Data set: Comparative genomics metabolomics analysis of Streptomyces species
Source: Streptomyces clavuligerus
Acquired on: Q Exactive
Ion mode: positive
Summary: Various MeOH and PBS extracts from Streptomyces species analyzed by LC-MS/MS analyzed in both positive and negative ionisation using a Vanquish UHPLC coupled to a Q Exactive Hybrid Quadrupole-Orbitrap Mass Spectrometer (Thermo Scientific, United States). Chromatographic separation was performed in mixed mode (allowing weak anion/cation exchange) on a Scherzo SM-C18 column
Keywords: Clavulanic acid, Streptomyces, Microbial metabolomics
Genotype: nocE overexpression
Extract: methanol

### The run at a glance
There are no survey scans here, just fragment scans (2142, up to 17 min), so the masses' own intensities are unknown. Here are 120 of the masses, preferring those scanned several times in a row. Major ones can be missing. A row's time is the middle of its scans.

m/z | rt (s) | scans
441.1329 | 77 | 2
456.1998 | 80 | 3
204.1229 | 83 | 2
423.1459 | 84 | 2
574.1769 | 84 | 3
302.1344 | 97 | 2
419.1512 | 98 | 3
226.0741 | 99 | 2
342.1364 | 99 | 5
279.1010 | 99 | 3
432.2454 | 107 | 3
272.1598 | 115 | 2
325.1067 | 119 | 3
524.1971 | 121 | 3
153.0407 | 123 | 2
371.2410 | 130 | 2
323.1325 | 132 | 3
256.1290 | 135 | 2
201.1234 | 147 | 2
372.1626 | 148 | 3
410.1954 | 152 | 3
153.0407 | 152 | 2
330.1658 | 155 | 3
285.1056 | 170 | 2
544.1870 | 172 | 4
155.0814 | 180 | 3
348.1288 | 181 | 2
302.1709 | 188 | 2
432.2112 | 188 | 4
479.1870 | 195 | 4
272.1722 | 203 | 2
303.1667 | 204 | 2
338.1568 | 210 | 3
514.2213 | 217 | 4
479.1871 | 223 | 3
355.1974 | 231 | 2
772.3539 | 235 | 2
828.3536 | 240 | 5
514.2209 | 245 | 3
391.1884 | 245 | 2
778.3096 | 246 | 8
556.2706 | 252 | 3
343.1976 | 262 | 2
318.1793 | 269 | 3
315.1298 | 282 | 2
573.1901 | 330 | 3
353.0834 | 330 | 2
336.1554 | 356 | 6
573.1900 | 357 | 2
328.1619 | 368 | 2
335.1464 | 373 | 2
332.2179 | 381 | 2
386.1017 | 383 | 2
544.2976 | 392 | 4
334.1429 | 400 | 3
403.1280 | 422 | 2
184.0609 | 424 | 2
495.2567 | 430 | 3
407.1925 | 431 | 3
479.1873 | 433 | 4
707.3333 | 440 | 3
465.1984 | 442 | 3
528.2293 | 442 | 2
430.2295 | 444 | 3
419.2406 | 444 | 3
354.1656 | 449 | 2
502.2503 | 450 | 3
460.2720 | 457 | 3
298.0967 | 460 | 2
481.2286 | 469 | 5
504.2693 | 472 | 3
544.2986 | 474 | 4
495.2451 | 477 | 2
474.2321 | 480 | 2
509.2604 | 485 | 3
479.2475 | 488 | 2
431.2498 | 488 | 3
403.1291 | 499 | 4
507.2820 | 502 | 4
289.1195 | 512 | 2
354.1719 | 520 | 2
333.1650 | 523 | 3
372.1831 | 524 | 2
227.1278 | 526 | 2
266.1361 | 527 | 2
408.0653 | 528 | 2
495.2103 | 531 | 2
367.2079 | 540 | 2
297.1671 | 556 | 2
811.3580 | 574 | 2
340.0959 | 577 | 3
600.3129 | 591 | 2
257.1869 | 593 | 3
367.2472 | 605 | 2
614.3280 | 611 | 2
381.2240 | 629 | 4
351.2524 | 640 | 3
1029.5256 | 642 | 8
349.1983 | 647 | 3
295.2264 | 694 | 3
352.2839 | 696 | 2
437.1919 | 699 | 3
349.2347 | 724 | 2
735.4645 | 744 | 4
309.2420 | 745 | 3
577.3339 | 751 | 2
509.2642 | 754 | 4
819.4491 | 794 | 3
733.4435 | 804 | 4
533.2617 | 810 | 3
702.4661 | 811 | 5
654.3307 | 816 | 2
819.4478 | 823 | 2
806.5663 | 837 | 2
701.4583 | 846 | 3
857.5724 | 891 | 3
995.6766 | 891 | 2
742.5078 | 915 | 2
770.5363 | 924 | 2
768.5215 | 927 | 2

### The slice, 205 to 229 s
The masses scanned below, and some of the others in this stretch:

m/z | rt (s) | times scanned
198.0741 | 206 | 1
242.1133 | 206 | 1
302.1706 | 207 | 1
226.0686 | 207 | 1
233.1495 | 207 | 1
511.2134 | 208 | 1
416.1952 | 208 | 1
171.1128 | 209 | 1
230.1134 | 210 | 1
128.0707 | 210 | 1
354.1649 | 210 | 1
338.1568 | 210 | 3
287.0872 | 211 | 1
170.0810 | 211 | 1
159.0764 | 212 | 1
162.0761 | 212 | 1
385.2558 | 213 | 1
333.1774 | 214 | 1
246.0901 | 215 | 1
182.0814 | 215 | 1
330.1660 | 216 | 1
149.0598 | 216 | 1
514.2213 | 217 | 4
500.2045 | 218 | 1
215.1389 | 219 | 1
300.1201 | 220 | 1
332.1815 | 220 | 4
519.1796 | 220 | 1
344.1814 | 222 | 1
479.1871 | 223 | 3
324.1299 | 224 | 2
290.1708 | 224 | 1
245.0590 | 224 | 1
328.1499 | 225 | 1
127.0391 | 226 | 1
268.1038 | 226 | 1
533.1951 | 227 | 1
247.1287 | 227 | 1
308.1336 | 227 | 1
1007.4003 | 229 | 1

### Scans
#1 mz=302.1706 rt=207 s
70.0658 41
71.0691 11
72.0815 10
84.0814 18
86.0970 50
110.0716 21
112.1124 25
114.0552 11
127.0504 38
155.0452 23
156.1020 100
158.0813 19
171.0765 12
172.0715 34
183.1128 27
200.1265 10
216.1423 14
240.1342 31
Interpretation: Likely formula C13H23N3O5 ([M+H]+, ion C13H24N3O5+). Estimated probability 0.93.
Peak formulas, by exact mass: 240.1342 C11H18N3O3+ loss of C2H6O2; 183.1128 C9H15N2O2+; 172.0715 C6H10N3O3+; 171.0765 C7H11N2O3+; 158.0813 C7H12NO3+; 156.1020 C8H14NO2+; 155.0452 C6H7N2O3+; 127.0504 C5H7N2O2+; 114.0552 C5H8NO2+; 112.1124 C7H14N+; 110.0716 C5H8N3+; 86.0970 C5H12N+; 84.0814 C5H10N+; 72.0815 C4H10N+; 70.0658 C4H8N+

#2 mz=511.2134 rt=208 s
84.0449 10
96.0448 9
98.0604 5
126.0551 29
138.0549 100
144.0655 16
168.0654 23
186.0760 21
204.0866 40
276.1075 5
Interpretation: Composition C20H35N2O13+; not identified further. Estimated probability 1.00.
Peak formulas, by exact mass: 276.1075 C11H18NO7+; 204.0866 C8H14NO5+; 186.0760 C8H12NO4+; 168.0654 C8H10NO3+; 144.0655 C6H10NO3+; 138.0549 C7H8NO2+; 126.0551 C6H8NO2+; 98.0604 C5H8NO+; 96.0448 C5H6NO+; 84.0449 C4H6NO+

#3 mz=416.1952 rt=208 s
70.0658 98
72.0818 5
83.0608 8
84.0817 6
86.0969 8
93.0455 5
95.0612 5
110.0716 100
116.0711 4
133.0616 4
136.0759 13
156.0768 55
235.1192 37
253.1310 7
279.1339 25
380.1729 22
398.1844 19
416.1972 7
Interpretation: Small ions: 156.0768 C6H10N3O2+, 136.0759 C8H10NO+, 110.0716 C5H8N3+, 86.0969 C5H12N+, 83.0608 C4H7N2+. Often a marker: 110.0716 (histidine immonium); isomers are possible.

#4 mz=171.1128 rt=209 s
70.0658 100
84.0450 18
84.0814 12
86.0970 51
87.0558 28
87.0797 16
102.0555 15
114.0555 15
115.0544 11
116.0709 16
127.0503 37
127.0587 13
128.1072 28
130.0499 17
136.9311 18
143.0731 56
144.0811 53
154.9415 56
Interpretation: Composition C8H15N2O2+; not identified further. Estimated probability 0.93.
Peak formulas, by exact mass: 128.1072 C7H14NO+ loss of HNCO; 127.0503 C5H7N2O2+ loss of C3H8; 116.0709 C5H10NO2+ loss of C3H5N; 114.0555 C5H8NO2+ loss of C3H7N; 102.0555 C4H8NO2+ loss of C4H7N; 87.0797 C5H11O+ loss of C3H4N2O; 87.0558 C3H7N2O+ loss of C5H8O; 86.0970 C5H12N+ loss of C3H3NO2; 84.0814 C5H10N+ loss of C3H5NO2; 84.0450 C4H6NO+ loss of C4H9NO; 70.0658 C4H8N+

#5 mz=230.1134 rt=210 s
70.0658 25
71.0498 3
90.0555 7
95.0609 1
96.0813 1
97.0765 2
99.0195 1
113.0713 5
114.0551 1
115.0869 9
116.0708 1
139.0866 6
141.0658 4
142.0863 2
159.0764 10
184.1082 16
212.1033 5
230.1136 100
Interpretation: Composition C9H16N3O4+; not identified further. Estimated probability 0.99.
Peak formulas, by exact mass: 230.1136 precursor; 212.1033 C9H14N3O3+ loss of H2O; 184.1082 C8H14N3O2+ loss of CH2O2; 159.0764 C6H11N2O3+ loss of C3H5NO; 142.0863 C7H12NO2+ loss of C2H4N2O2; 141.0658 C6H9N2O2+ loss of C3H7NO2; 139.0866 C7H11N2O+ loss of C2H5NO3; 116.0708 C5H10NO2+; 115.0869 C5H11N2O+; 114.0551 C5H8NO2+; 113.0713 C5H9N2O+; 99.0195 C3H3N2O2+; 97.0765 C5H9N2+; 96.0813 C6H10N+; 95.0609 C5H7N2+; 90.0555 C3H8NO2+; 71.0498 C4H7O+; 70.0658 C4H8N+

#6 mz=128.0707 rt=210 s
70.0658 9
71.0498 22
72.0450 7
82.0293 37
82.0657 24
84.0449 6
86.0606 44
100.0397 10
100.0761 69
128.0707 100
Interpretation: Composition C6H10NO2+; not identified further. Estimated probability 1.00.
Peak formulas, by exact mass: 128.0707 precursor; 100.0761 C5H10NO+ loss of CO; 100.0397 C4H6NO2+ loss of C2H4; 86.0606 C4H8NO+ loss of C2H2O; 84.0449 C4H6NO+ loss of C2H4O; 82.0657 C5H8N+ loss of CH2O2; 82.0293 C4H4NO+ loss of C2H6O; 72.0450 C3H6NO+ loss of C3H4O; 71.0498 C4H7O+ loss of C2H3NO; 70.0658 C4H8N+ loss of C2H2O2

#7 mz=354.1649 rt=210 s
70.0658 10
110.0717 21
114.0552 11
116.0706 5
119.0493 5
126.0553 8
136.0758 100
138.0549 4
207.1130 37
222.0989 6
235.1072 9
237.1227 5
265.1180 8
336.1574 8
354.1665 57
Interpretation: [M+H]+ of C16H23N3O6; a weak lead is Tyr-Ala-Thr, CC(NC(=O)C(N)Cc1ccc(O)cc1)C(=O)NC(C(=O)O)C(C)O or something close to it. Estimated probability 0.50.
Peak formulas, by exact mass: 354.1665 precursor; 265.1180 C13H17N2O4+ loss of C3H7NO2; 207.1130 C11H15N2O2+; 138.0549 C7H8NO2+; 136.0758 C8H10NO+; 126.0553 C6H8NO2+; 119.0493 C8H7O+; 116.0706 C5H10NO2+; 114.0552 C5H8NO2+; 110.0717 C5H8N3+; 70.0658 C4H8N+

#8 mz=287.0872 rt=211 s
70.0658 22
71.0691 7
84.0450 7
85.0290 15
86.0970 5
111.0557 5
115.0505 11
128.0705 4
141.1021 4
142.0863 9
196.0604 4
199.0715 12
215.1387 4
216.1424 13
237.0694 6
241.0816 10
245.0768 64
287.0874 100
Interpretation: Likely formula C11H14N2O7 ([M+H]+, ion C11H15N2O7+). Estimated probability 0.75.
Peak formulas, by exact mass: 287.0874 precursor; 245.0768 C9H13N2O6+ loss of C2H2O; 241.0816 C10H13N2O5+ loss of CH2O2; 199.0715 C8H11N2O4+ loss of C3H4O3; 196.0604 C9H10NO4+ loss of C2H5NO3; 142.0863 C7H12NO2+; 141.1021 C7H13N2O+; 128.0705 C6H10NO2+; 115.0505 C4H7N2O2+; 111.0557 C5H7N2O+; 86.0970 C5H12N+; 85.0290 C4H5O2+; 84.0450 C4H6NO+; 70.0658 C4H8N+

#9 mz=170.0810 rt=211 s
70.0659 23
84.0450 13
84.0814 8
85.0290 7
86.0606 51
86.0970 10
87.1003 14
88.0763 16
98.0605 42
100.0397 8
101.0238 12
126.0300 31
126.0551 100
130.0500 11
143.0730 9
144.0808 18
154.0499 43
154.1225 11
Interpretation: Composition C8H12NO3+; not identified further. Estimated probability 0.99.
Peak formulas, by exact mass: 154.0499 C7H8NO3+ loss of CH4; 130.0500 C5H8NO3+ loss of C3H4; 126.0551 C6H8NO2+ loss of C2H4O; 101.0238 C4H5O3+ loss of C4H7N; 100.0397 C4H6NO2+ loss of C4H6O; 98.0605 C5H8NO+ loss of C3H4O2; 88.0763 C4H10NO+ loss of C4H2O2; 86.0970 C5H12N+ loss of C3O3; 86.0606 C4H8NO+ loss of C4H4O2; 85.0290 C4H5O2+ loss of C4H7NO; 84.0814 C5H10N+ loss of C3H2O3; 84.0450 C4H6NO+ loss of C4H6O2; 70.0659 C4H8N+

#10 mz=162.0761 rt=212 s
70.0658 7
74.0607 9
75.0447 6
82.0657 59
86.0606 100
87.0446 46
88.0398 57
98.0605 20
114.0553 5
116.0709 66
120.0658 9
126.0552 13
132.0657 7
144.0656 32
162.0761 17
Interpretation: Composition C6H12NO4+; not identified further. Estimated probability 1.00.
Peak formulas, by exact mass: 162.0761 precursor; 144.0656 C6H10NO3+ loss of H2O; 132.0657 C5H10NO3+ loss of CH2O; 126.0552 C6H8NO2+ loss of 2 H2O; 120.0658 C4H10NO3+ loss of C2H2O; 116.0709 C5H10NO2+ loss of CH2O2; 114.0553 C5H8NO2+ loss of CH4O2; 98.0605 C5H8NO+ loss of CH2O2 + H2O; 88.0398 C3H6NO2+ loss of C3H6O2; 87.0446 C4H7O2+ loss of C2H5NO2; 86.0606 C4H8NO+ loss of C2H4O3; 82.0657 C5H8N+ loss of CH4O4; 75.0447 C3H7O2+ loss of C3H5NO2; 74.0607 C3H8NO+ loss of C3H4O3; 70.0658 C4H8N+ loss of C2H4O4

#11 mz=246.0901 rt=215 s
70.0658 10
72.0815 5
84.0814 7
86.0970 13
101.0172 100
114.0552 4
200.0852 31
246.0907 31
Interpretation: Likely formula C9H15N3O3S ([M+H]+, ion C9H16N3O3S+). Estimated probability 0.82.
Chance of each structure for C9H15N3O3S [M+H]+: 21% CC(C)C(NC(=O)C1CSC(N)=N1)C(=O)O (in silico); 79% not listed
Peak formulas, by exact mass: 246.0907 precursor; 200.0852 C8H14N3OS+ loss of CH2O2; 114.0552 C5H8NO2+; 101.0172 C3H5N2S+; 86.0970 C5H12N+; 84.0814 C5H10N+; 72.0815 C4H10N+; 70.0658 C4H8N+

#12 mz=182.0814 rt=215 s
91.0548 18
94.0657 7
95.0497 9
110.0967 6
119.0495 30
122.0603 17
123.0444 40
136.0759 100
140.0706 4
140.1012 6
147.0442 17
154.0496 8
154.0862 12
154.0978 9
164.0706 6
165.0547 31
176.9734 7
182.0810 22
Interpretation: Composition C9H12NO3+; not identified further. Estimated probability 1.00.
Peak formulas, by exact mass: 182.0810 precursor; 165.0547 C9H9O3+ loss of NH3; 164.0706 C9H10NO2+ loss of H2O; 154.0862 C8H12NO2+ loss of CO; 154.0496 C7H8NO3+ loss of C2H4; 147.0442 C9H7O2+ loss of H2O + NH3; 140.0706 C7H10NO2+ loss of C2H2O; 136.0759 C8H10NO+ loss of CH2O2; 123.0444 C7H7O2+ loss of C2H5NO; 122.0603 C7H8NO+ loss of C2H4O2; 119.0495 C8H7O+ loss of CH5NO2; 110.0967 C7H12N+ loss of C2O3; 95.0497 C6H7O+ loss of C3H5NO2; 94.0657 C6H8N+ loss of C3H4O3; 91.0548 C7H7+ loss of C2H5NO3

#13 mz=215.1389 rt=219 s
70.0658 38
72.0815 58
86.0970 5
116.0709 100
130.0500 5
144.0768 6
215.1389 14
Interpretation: [M+H]+, C10H18N2O3, CC(C)C(N)C(=O)N1CCCC1C(=O)O, Valylproline [level 2].
Peak formulas, by exact mass: 215.1389 precursor; 116.0709 C5H10NO2+ loss of C5H9NO; 86.0970 C5H12N+; 72.0815 C4H10N+ valine immonium; 70.0658 C4H8N+ pyrrolinium (proline/pyrrolidine immonium)

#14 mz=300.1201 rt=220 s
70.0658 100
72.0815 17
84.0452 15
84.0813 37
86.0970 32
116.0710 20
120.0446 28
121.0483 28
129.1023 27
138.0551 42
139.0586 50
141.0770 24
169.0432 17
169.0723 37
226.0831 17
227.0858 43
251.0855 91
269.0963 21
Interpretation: Tentative composition C15H19NNaO4+. Another ion of the same compound would help confirm this. Estimated probability 0.77.
Peak formulas, by exact mass: 138.0551 C7H8NO2+; 120.0446 C7H6NO+; 116.0710 C5H10NO2+; 86.0970 C5H12N+; 84.0813 C5H10N+; 84.0452 C4H6NO+; 72.0815 C4H10N+; 70.0658 C4H8N+

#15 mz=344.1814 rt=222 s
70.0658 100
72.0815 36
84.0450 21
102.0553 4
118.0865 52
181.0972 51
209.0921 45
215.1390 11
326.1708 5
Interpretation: Likely formula C15H25N3O6 ([M+H]+, ion C15H26N3O6+). Estimated probability 1.00.
Chance of each structure for C15H25N3O6 [M+H]+: 25% Glu-Pro-Val, CC(C)C(NC(=O)C1CCCN1C(=O)C(N)CCC(=O)O)C(=O)O; 12% Glu-Val-Pro, CC(C)C(NC(=O)C(N)CCC(=O)O)C(=O)N1CCCC1C(=O)O; 63% not listed
Peak formulas, by exact mass: 326.1708 C15H24N3O5+ loss of H2O; 215.1390 C10H19N2O3+; 209.0921 C10H13N2O3+; 181.0972 C9H13N2O2+; 118.0865 C5H12NO2+; 102.0553 C4H8NO2+; 84.0450 C4H6NO+; 72.0815 C4H10N+; 70.0658 C4H8N+

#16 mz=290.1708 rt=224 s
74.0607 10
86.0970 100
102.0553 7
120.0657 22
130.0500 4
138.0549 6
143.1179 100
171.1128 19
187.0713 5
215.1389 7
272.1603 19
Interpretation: Likely formula C12H23N3O5 ([M+H]+, ion C12H24N3O5+). Estimated probability 0.95. Class: Carboxylic acids and derivatives.
Chance of each structure for C12H23N3O5 [M+H]+: 8% Leu-Ser-Ala, CC(C)CC(N)C(=O)NC(CO)C(=O)NC(C)C(=O)O; 7% Ser-Leu-Ala, CC(C)CC(NC(=O)C(N)CO)C(=O)NC(C)C(=O)O; 6% Gly-Leu-Thr, CC(C)CC(NC(=O)CN)C(=O)NC(C(=O)O)C(C)O; 79% not listed
Peak formulas, by exact mass: 272.1603 C12H22N3O4+ loss of H2O; 215.1389 C10H19N2O3+ loss of C2H5NO2; 187.0713 C7H11N2O4+; 171.1128 C8H15N2O2+; 143.1179 C7H15N2O+; 138.0549 C7H8NO2+; 130.0500 C5H8NO3+; 120.0657 C4H10NO3+; 102.0553 C4H8NO2+; 86.0970 C5H12N+; 74.0607 C3H8NO+

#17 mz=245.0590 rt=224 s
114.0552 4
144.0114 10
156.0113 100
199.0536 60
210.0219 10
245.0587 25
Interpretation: Likely formula C9H12N2O4S ([M+H]+, ion C9H13N2O4S+). Estimated probability 0.97. Class: Carboxylic acids and derivatives.
Peak formulas, by exact mass: 245.0587 precursor; 210.0219 C9H8NO3S+ loss of H2O + NH3; 199.0536 C8H11N2O2S+ loss of CH2O2; 156.0113 C6H6NO2S+ loss of C3H7NO2; 144.0114 C5H6NO2S+; 114.0552 C5H8NO2+

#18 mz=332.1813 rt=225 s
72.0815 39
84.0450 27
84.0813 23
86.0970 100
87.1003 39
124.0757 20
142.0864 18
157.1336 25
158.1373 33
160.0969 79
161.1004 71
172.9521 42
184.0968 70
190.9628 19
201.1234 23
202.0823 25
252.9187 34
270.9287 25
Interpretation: Tentative composition C14H26N3O6+. Estimated probability 0.63.
Peak formulas, by exact mass: 202.0823 C7H12N3O4+; 201.1234 C9H17N2O3+; 184.0968 C9H14NO3+; 160.0969 C7H14NO3+; 157.1336 C8H17N2O+; 142.0864 C7H12NO2+; 124.0757 C7H10NO+; 86.0970 C5H12N+; 84.0813 C5H10N+; 84.0450 C4H6NO+; 72.0815 C4H10N+

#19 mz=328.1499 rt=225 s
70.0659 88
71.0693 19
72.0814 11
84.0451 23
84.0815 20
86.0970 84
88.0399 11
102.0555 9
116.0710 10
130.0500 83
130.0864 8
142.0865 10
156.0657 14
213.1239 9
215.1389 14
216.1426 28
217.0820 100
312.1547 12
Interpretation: Likely formula C14H21N3O6 ([M+H]+, ion C14H22N3O6+). Estimated probability 0.83.
Peak formulas, by exact mass: 217.0820 C8H13N2O5+; 215.1389 C10H19N2O3+; 213.1239 C10H17N2O3+; 156.0657 C7H10NO3+; 142.0865 C7H12NO2+; 130.0864 C6H12NO2+; 130.0500 C5H8NO3+; 116.0710 C5H10NO2+; 102.0555 C4H8NO2+; 88.0399 C3H6NO2+; 86.0970 C5H12N+; 84.0815 C5H10N+; 84.0451 C4H6NO+; 72.0814 C4H10N+; 70.0659 C4H8N+

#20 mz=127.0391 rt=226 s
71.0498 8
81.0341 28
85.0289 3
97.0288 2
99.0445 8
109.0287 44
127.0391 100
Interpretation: Composition C6H7O3+; not identified further. Estimated probability 1.00.
Peak formulas, by exact mass: 127.0391 precursor; 109.0287 C6H5O2+ loss of H2O; 99.0445 C5H7O2+ loss of CO; 97.0288 C5H5O2+ loss of CH2O; 85.0289 C4H5O2+ loss of C2H2O; 81.0341 C5H5O+ loss of CH2O2; 71.0498 C4H7O+ loss of C2O2

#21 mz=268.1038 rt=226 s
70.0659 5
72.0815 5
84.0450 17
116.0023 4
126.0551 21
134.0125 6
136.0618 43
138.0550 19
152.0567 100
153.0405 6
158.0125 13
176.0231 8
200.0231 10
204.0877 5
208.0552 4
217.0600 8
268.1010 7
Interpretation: Likely formula C10H13N5O4 ([M+H]+, ion C10H14N5O4+). Estimated probability 0.87.
Chance of each structure for C10H13N5O4 [M+H]+: 26% 2'-Deoxyguanosine, N=c1nc(O)c2ncn(C3CC(O)C(CO)O3)c2[nH]1; 11% Oxetanocin G, N=c1nc(O)c2ncn(C3OC(CO)C3CO)c2[nH]1; 10% Nc1nc(=O)c2ncn(C3OC(CO)CC3O)c2[nH]1; 6% 5-[6-(hydroxyamino)purin-9-yl]-2-(hydroxymethyl)oxolan-3-ol, OCC1OC(n2cnc3c(NO)ncnc32)CC1O; 4% 8-Oxo-2-deoxyadenosine, Nc1ncnc2c1[nH]c(=O)n2C1CC(O)C(CO)O1; 43% not listed
Peak formulas, by exact mass: 204.0877 C9H10N5O+ loss of CH2O2 + H2O; 153.0405 C5H5N4O2+; 152.0567 C5H6N5O+; 138.0550 C7H8NO2+; 136.0618 C5H6N5+; 126.0551 C6H8NO2+; 84.0450 C4H6NO+; 72.0815 C4H10N+; 70.0659 C4H8N+

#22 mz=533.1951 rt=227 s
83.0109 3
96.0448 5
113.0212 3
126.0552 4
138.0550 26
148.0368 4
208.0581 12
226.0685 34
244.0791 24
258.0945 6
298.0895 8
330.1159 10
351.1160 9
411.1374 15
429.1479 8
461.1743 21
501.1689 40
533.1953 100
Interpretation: Likely formula C20H34N2O13 ([M+Na]+, ion C20H34N2NaO13+). Estimated probability 0.99. Class: Organooxygen compounds.
Chance of each structure for C20H34N2O13 [M+Na]+: 18% COC1OC(CO)C(OC2OC(CO)C(O)C(O)C2NC(C)=O)C(OC(C)C(=O)O)C1NC(C)=O (in silico); 82% not listed
Peak formulas, by exact mass: 533.1953 precursor; 501.1689 C19H30N2NaO12+ loss of CH4O; 461.1743 C17H30N2NaO11+ loss of C3H4O2; 429.1479 C16H26N2NaO10+; 411.1374 C16H24N2NaO9+; 351.1160 C14H20N2NaO7+; 330.1159 C12H21NNaO8+; 298.0895 C11H17NNaO7+; 258.0945 C9H17NNaO6+; 244.0791 C8H15NNaO6+; 226.0685 C8H13NNaO5+; 208.0581 C8H11NNaO4+; 148.0368 C6H7NNaO2+; 138.0550 C7H8NO2+; 126.0552 C6H8NO2+; 113.0212 C3H6NaO3+; 96.0448 C5H6NO+; 83.0109 C2H4NaO2+

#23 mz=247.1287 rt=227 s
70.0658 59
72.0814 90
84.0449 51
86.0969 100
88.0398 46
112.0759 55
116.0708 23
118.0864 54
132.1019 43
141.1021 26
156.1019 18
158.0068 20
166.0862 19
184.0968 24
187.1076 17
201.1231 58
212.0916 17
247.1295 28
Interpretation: Likely formula C10H18N2O5 ([M+H]+, ion C10H19N2O5+). Estimated probability 0.95.
Chance of each structure for C10H18N2O5 [M+H]+: 25% gamma-glutamylvaline, CC(C)C(NC(=O)CCC(N)C(=O)O)C(=O)O; 7% H-glu-val-oh, CC(C)C(NC(=O)C(N)CCC(=O)O)C(=O)O; 5% Asp-Ile, CCC(C)C(NC(=O)C(N)CC(=O)O)C(=O)O; 4% 2-amino-5-[[(1S)-1-carboxybutyl]amino]-5-oxopentanoic acid, CCCC(NC(=O)CCC(N)C(=O)O)C(=O)O; 59% not listed
Peak formulas, by exact mass: 247.1295 precursor; 212.0916 C10H14NO4+ loss of H2O + NH3; 201.1231 C9H17N2O3+ loss of CH2O2; 187.1076 C8H15N2O3+ loss of C2H4O2; 184.0968 C9H14NO3+ loss of CH5NO2; 166.0862 C9H12NO2+; 156.1019 C8H14NO2+ loss of C2H5NO3; 141.1021 C7H13N2O+; 132.1019 C6H14NO2+; 118.0864 C5H12NO2+; 116.0708 C5H10NO2+; 112.0759 C6H10NO+; 88.0398 C3H6NO2+; 86.0969 C5H12N+; 84.0449 C4H6NO+; 72.0814 C4H10N+; 70.0658 C4H8N+

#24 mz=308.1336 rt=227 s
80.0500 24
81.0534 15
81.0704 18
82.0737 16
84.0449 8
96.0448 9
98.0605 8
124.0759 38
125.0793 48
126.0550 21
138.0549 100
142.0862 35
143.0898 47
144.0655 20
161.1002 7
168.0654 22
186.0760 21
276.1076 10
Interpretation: Likely formula C12H21NO8 ([M+H]+, ion C12H22NO8+). Estimated probability 0.76.
Peak formulas, by exact mass: 276.1076 C11H18NO7+ loss of CH4O; 186.0760 C8H12NO4+; 168.0654 C8H10NO3+; 144.0655 C6H10NO3+; 142.0862 C7H12NO2+; 138.0549 C7H8NO2+; 126.0550 C6H8NO2+; 124.0759 C7H10NO+; 98.0605 C5H8NO+; 96.0448 C5H6NO+; 84.0449 C4H6NO+; 81.0704 C6H9+; 80.0500 C5H6N+

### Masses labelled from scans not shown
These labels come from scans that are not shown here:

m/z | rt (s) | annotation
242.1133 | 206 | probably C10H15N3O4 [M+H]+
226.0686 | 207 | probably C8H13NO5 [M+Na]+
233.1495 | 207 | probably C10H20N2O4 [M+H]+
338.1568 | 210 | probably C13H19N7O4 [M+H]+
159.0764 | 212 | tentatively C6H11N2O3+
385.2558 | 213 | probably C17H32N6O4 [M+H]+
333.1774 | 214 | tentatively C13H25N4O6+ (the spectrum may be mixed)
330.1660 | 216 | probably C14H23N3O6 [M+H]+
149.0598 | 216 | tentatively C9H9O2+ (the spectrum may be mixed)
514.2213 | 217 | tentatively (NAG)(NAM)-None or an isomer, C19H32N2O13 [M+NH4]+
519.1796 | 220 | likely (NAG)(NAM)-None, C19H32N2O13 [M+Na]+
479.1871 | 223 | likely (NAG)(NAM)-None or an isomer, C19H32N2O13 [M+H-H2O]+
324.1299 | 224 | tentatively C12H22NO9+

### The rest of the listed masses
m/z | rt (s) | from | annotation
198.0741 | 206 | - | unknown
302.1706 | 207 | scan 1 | probably C13H23N3O5 [M+H]+
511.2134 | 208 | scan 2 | C20H35N2O13+
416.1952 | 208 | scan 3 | unknown
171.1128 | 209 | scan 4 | C8H15N2O2+
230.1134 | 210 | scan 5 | C9H16N3O4+
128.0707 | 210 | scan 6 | C6H10NO2+
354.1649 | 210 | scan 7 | tentatively Tyr-Ala-Thr or an isomer, C16H23N3O6 [M+H]+
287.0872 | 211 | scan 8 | probably C11H14N2O7 [M+H]+
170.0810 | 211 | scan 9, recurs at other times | C8H12NO3+ (perhaps background, or a peak's tail)
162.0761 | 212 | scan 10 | C6H12NO4+
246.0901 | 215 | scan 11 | probably C9H15N3O3S [M+H]+
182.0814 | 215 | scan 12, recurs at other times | C9H12NO3+ (perhaps background, or a peak's tail)
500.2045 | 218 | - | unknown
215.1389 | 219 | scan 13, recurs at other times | putatively Valylproline, C10H18N2O3 [M+H]+ (perhaps background, or a peak's tail)
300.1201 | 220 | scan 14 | tentatively C15H19NNaO4+
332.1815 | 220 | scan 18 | tentatively C14H26N3O6+
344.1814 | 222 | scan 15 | probably C15H25N3O6 [M+H]+
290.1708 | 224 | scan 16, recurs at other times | probably C12H23N3O5 [M+H]+ (perhaps background, or a peak's tail)
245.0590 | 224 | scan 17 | probably C9H12N2O4S [M+H]+
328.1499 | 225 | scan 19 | probably C14H21N3O6 [M+H]+
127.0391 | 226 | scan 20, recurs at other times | C6H7O3+ (perhaps background, or a peak's tail)
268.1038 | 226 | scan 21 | probably C10H13N5O4 [M+H]+
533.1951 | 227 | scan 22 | probably C20H34N2O13 [M+Na]+
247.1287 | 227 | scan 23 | probably C10H18N2O5 [M+H]+
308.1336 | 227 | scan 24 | probably C12H21NO8 [M+H]+
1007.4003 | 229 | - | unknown